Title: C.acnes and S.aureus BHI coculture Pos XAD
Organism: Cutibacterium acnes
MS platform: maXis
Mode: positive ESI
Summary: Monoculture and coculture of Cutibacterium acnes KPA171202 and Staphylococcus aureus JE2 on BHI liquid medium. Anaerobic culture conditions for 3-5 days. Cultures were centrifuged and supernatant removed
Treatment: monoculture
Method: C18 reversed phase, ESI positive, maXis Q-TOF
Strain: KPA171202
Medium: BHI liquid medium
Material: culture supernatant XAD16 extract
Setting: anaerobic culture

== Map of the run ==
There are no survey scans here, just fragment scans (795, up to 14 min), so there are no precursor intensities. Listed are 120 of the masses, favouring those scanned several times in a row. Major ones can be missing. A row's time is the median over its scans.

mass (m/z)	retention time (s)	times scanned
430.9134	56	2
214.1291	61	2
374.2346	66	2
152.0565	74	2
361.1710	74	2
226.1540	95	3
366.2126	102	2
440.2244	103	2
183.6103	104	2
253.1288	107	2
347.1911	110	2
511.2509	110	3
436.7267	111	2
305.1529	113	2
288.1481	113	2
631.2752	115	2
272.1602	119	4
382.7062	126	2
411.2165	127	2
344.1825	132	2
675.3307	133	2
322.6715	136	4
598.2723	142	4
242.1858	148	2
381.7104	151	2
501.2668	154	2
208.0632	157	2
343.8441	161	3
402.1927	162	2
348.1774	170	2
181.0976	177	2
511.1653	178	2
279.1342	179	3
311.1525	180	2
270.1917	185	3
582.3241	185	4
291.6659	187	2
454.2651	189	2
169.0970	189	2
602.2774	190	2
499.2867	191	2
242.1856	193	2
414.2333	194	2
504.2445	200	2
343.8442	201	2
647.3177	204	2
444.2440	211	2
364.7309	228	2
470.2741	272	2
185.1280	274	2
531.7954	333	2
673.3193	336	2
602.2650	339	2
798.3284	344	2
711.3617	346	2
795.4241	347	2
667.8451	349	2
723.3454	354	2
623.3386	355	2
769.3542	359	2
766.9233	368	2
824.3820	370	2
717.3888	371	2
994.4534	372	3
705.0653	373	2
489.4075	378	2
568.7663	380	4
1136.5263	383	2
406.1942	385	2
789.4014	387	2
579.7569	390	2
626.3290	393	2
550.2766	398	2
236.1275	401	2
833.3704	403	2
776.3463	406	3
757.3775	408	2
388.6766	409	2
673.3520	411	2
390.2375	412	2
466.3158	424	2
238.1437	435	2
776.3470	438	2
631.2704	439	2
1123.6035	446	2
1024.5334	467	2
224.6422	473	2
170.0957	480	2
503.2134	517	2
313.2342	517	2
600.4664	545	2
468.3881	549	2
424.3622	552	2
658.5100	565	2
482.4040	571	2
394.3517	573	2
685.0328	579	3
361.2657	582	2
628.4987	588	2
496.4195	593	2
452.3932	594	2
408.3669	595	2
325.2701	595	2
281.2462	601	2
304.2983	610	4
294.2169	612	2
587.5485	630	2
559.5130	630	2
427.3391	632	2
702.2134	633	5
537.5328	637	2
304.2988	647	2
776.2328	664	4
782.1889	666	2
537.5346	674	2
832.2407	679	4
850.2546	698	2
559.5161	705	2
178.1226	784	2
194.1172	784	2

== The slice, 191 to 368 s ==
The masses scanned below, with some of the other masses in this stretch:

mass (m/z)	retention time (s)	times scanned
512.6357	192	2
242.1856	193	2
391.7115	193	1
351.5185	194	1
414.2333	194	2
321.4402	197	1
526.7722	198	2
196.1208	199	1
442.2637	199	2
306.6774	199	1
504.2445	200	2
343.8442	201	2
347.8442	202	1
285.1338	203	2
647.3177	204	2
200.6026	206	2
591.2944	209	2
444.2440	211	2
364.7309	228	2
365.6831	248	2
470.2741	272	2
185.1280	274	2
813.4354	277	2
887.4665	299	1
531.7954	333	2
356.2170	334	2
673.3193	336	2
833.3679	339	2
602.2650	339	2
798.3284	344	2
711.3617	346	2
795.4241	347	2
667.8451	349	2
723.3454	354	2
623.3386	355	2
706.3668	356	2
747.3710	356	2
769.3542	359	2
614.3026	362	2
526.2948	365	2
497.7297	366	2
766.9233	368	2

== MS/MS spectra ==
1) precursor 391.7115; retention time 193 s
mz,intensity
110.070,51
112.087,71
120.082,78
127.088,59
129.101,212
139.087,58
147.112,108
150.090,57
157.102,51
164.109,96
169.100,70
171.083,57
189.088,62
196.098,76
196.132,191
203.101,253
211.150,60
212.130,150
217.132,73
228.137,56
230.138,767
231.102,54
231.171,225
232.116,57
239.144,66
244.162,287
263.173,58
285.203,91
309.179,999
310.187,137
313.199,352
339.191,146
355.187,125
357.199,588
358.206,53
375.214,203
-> By mass alone: 147.112 C6H15N2O2+, 139.087 C7H11N2O+, 120.082 C8H10N+.

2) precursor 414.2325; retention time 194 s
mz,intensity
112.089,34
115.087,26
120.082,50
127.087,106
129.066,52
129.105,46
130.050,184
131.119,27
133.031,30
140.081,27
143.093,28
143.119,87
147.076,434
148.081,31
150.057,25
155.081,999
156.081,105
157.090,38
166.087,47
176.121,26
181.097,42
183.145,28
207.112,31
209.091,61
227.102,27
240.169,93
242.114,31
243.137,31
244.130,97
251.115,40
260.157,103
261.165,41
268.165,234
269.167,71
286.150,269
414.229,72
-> [M+H]+ of C18H31N5O6; a weak lead is CC(C)CC(NC(=O)CNC(=O)C1CCCN1)C(=O)NC(CCC(N)=O)C(=O)O or something close to it. Class: Polypeptides.
Ranked candidates for C18H31N5O6 [M+H]+: CC(C)CC(NC(=O)CNC(=O)C1CCCN1)C(=O)NC(CCC(N)=O)C(=O)O 0.19 | CCC(C)C(NC(=O)CNC(=O)C1CCCN1)C(=O)NC(CCC(N)=O)C(=O)O (in silico) 0.05 | other 0.76
Fragment ions: 127.087: C6H11N2O+ | 129.066: C5H9N2O2+ | 130.050: C5H8NO3+ | 147.076: C5H11N2O3+ | 155.081: C7H11N2O2+ | 156.081: C11H10N+ | 166.087: C9H12NO2+ | 181.097: C9H13N2O2+ | 209.091: C10H13N2O3+ | 240.169: C12H22N3O2+ | 244.130: C10H18N3O4+ | 268.165: C13H22N3O3+ | 286.150: C11H20N5O4+

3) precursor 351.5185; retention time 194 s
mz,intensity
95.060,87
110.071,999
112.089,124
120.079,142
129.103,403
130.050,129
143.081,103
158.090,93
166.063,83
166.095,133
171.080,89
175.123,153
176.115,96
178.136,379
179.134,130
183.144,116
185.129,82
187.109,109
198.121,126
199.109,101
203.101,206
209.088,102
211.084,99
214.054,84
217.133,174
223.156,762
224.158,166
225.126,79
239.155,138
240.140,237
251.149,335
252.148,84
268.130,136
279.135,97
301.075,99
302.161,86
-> By mass alone: 143.081 C6H11N2O2+, 130.050 C5H8NO3+, 129.103 C6H13N2O+, 95.060 C5H7N2+.

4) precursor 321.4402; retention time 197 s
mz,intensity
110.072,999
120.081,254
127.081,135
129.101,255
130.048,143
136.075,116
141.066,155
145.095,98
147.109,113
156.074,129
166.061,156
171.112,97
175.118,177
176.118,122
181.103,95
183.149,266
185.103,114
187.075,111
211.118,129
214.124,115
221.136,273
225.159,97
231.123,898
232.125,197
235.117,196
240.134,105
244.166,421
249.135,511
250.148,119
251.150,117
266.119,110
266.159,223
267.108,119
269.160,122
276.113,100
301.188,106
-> By mass alone: 120.081 C8H10N+. Often a marker: 120.081 (phenylalanine immonium); isomers are possible.

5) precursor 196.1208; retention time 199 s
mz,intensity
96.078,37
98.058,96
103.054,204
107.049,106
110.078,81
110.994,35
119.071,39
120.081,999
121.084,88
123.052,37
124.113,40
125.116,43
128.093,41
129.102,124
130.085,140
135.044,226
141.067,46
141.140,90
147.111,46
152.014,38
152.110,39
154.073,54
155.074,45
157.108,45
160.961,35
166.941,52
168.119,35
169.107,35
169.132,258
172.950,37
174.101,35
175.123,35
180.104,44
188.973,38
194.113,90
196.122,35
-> By mass alone: 120.081 C8H10N+. Often a marker: 120.081 (phenylalanine immonium); isomers are possible.

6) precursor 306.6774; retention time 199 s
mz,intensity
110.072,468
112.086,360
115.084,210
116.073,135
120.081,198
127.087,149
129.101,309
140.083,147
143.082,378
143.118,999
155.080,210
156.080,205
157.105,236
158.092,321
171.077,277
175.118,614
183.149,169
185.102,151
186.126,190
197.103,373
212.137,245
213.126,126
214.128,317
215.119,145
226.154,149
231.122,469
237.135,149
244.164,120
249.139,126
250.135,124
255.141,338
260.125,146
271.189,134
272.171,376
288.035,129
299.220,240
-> No annotation.

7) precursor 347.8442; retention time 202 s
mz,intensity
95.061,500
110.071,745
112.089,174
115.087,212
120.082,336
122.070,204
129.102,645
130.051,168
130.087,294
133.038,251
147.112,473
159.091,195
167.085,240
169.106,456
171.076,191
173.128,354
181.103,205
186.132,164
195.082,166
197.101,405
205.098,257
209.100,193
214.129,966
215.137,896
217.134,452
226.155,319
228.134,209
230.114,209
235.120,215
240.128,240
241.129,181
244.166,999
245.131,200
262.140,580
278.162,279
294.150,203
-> By mass alone: 147.112 C6H15N2O2+, 130.087 C6H12NO2+, 115.087 C5H11N2O+, 110.071 C5H8N3+, 95.061 C5H7N2+. Often a marker: 110.071 (histidine immonium); isomers are possible.

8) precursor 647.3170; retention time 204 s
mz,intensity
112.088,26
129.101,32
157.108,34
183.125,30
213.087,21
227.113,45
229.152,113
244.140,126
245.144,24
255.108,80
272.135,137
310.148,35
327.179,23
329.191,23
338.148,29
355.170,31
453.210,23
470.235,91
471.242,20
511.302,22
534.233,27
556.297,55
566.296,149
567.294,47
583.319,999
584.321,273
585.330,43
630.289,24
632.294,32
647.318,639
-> Best ion formula, uncertain: C26H47N8O9S+.
Fragment ions: 244.140: C9H18N5O3+ | 647.318: C26H47N8O9S+ precursor

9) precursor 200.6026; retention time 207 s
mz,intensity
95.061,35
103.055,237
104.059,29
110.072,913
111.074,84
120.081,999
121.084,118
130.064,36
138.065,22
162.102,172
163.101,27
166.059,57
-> No confident match or formula.

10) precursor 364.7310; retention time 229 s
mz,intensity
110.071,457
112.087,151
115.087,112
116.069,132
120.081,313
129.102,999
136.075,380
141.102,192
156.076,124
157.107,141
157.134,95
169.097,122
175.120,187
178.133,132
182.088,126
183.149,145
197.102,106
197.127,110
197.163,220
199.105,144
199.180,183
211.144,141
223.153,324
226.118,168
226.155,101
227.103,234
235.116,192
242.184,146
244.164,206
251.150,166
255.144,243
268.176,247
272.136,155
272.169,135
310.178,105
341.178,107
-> By mass alone: 157.134 C8H17N2O+, 120.081 C8H10N+, 115.087 C5H11N2O+. Often a marker: 120.081 (phenylalanine immonium); isomers are possible.

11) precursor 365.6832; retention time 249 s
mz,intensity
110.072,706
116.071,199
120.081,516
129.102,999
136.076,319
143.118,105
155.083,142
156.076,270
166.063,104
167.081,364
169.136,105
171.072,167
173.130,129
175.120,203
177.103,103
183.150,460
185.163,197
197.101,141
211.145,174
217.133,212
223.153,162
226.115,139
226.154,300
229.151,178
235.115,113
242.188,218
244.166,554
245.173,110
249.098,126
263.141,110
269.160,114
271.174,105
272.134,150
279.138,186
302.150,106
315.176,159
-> By mass alone: 156.076 C6H10N3O2+, 143.118 C7H15N2O+, 136.076 C8H10NO+, 120.081 C8H10N+, 116.071 C5H10NO2+. Often a marker: 136.076 (tyrosine immonium), 120.081 (phenylalanine immonium); isomers are possible.

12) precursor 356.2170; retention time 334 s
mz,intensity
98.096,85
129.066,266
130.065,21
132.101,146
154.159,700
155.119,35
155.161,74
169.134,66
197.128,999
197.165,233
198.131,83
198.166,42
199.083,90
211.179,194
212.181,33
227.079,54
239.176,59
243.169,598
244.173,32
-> Best ion formula, uncertain: C17H30N3O5+.
Fragment ions: 98.096: C6H12N+ | 129.066: C5H9N2O2+ | 132.101: C6H14NO2+ | 154.159: C10H20N+ | 197.128: C10H17N2O2+ | 197.165: C11H21N2O+ | 211.179: C12H23N2O+ | 239.176: C13H23N2O2+ | 243.169: C12H23N2O3+

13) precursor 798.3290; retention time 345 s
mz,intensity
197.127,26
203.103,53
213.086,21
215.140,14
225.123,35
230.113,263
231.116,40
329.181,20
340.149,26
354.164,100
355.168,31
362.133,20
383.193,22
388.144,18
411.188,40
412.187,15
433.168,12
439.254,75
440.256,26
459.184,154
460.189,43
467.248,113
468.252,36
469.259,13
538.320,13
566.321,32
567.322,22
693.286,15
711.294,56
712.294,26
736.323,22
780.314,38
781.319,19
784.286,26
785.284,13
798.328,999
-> Best ion formula, uncertain: C35H49N7NaO13+. Another ion of the same compound would help confirm this.
Fragment ions: 197.127: C10H17N2O2+ | 225.123: C11H17N2O3+ | 780.314: C35H47N7NaO12+ | 798.328: C35H49N7NaO13+ precursor

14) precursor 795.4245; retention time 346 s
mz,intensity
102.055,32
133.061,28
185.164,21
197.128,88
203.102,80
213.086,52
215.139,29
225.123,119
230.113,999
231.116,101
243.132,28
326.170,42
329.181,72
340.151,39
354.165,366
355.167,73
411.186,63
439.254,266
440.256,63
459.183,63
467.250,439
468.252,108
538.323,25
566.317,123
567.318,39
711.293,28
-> C36H59N8O12+; most likely C36H58N8O12 as [M+H]+. No structure assigned.
Ranked candidates for C36H58N8O12 [M+H]+: CCC(C)C(NC(=O)C(CCC(=O)O)NC(=O)C(CC(C)C)NC(=O)C1CCC(=O)N1)C(=O)NC(C(=O)N1CCCC1C(=O)NC(CC(N)=O)C(=O)O)C(C)C (in silico) 0.08 | CCC(C)C(NC(=O)C1CCC(=O)N1)C(=O)NC(CCC(=O)O)C(=O)NC(C(=O)NC(C(=O)N1CCCC1C(=O)NC(CC(N)=O)C(=O)O)C(C)C)C(C)CC (in silico) 0.03 | other 0.89
Fragment ions: 197.128: C10H17N2O2+ | 203.102: C8H15N2O4+ | 213.086: C9H13N2O4+ | 225.123: C11H17N2O3+ | 230.113: C9H16N3O4+

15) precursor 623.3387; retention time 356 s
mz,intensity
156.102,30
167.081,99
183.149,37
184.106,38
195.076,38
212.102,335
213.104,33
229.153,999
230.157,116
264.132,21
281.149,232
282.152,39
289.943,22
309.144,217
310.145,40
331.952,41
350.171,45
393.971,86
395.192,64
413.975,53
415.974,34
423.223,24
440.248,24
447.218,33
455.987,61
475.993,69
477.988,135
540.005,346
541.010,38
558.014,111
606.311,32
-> Best ion formula, uncertain: C29H47N6O9+.
Fragment ions: 167.081: C8H11N2O2+ | 212.102: C9H14N3O3+ | 229.153: C11H21N2O3+ | 350.171: C17H24N3O5+ | 395.192: C18H27N4O6+

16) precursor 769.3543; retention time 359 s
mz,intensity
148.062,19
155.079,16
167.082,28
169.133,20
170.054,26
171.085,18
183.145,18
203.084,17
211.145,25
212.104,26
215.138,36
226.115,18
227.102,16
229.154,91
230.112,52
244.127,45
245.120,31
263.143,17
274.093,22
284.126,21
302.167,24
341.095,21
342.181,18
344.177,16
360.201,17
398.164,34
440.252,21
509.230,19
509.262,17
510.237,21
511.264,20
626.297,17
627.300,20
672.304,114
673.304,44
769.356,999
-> Best ion formula, uncertain: C39H50N6NaO9+. Another ion of the same compound would help confirm this.
Fragment ions: 148.062: C6H6N5+ | 155.079: C5H12N2NaO2+ | 167.082: C8H11N2O2+ | 169.133: C9H17N2O+ | 171.085: C4H12N4NaO2+ | 212.104: C12H15NNaO+ | 215.138: C10H19N2O3+ | 229.154: C11H21N2O3+ | 230.112: C7H17N3NaO4+ | 284.126: C15H19NNaO3+ | 673.304: C36H46N2NaO9+ | 769.356: C39H50N6NaO9+ precursor

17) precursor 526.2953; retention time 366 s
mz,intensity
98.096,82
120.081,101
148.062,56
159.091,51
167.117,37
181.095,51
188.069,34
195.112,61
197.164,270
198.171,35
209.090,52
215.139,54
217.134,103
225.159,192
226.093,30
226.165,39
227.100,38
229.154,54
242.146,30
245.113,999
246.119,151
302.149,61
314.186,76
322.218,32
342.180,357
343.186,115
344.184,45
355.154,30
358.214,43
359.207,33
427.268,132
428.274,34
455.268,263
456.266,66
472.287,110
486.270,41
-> By mass alone: 159.091 C10H11N2+, 120.081 C8H10N+, 98.096 C6H12N+.

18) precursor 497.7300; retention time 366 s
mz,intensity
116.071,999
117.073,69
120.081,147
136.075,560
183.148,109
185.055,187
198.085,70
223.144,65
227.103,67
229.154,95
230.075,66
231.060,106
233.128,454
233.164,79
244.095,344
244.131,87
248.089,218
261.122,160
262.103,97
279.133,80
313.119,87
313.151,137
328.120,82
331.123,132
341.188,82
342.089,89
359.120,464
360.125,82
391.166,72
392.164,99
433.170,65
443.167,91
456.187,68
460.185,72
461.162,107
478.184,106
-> By mass alone: 120.081 C8H10N+, 116.071 C5H10NO2+.

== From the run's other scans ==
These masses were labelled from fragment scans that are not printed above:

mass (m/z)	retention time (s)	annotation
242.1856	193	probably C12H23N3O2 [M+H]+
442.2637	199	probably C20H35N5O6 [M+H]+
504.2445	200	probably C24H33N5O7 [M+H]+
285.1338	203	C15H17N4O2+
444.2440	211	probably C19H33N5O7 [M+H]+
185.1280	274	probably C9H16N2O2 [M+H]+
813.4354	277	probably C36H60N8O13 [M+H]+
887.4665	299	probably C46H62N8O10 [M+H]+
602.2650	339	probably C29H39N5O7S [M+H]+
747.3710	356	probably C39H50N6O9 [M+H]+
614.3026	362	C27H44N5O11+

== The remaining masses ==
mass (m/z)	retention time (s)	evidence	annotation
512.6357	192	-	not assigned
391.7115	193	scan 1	not assigned
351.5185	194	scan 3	not assigned
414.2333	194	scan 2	tentatively CC(C)CC(NC(=O)CNC(=O)C1CCCN1)C(=O)NC(CCC(N)=O)C(=O)O or an isomer, C18H31N5O6 [M+H]+
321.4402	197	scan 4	not assigned
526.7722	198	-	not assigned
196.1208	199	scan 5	not assigned
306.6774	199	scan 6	not assigned
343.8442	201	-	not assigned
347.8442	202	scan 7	not assigned
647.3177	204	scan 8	tentatively C26H47N8O9S+
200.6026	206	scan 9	not assigned
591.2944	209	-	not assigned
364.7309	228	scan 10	not assigned
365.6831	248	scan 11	not assigned
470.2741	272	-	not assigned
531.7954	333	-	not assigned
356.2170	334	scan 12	tentatively C17H30N3O5+
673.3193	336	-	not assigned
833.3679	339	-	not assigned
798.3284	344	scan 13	tentatively C35H49N7NaO13+
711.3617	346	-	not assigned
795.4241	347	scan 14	probably C36H58N8O12 [M+H]+
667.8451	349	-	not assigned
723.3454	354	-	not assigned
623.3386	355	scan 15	tentatively C29H47N6O9+
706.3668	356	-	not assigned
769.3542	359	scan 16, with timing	probably [M+Na]+ of the molecule that gives 747.3710 (C39H50N6O9)
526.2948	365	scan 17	not assigned
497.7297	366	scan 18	not assigned
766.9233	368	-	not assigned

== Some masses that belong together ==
- At 356 s, 2 masses probably come from one molecule, C39H50N6O9: 747.3710 [M+H]+ and 769.3542 [M+Na]+.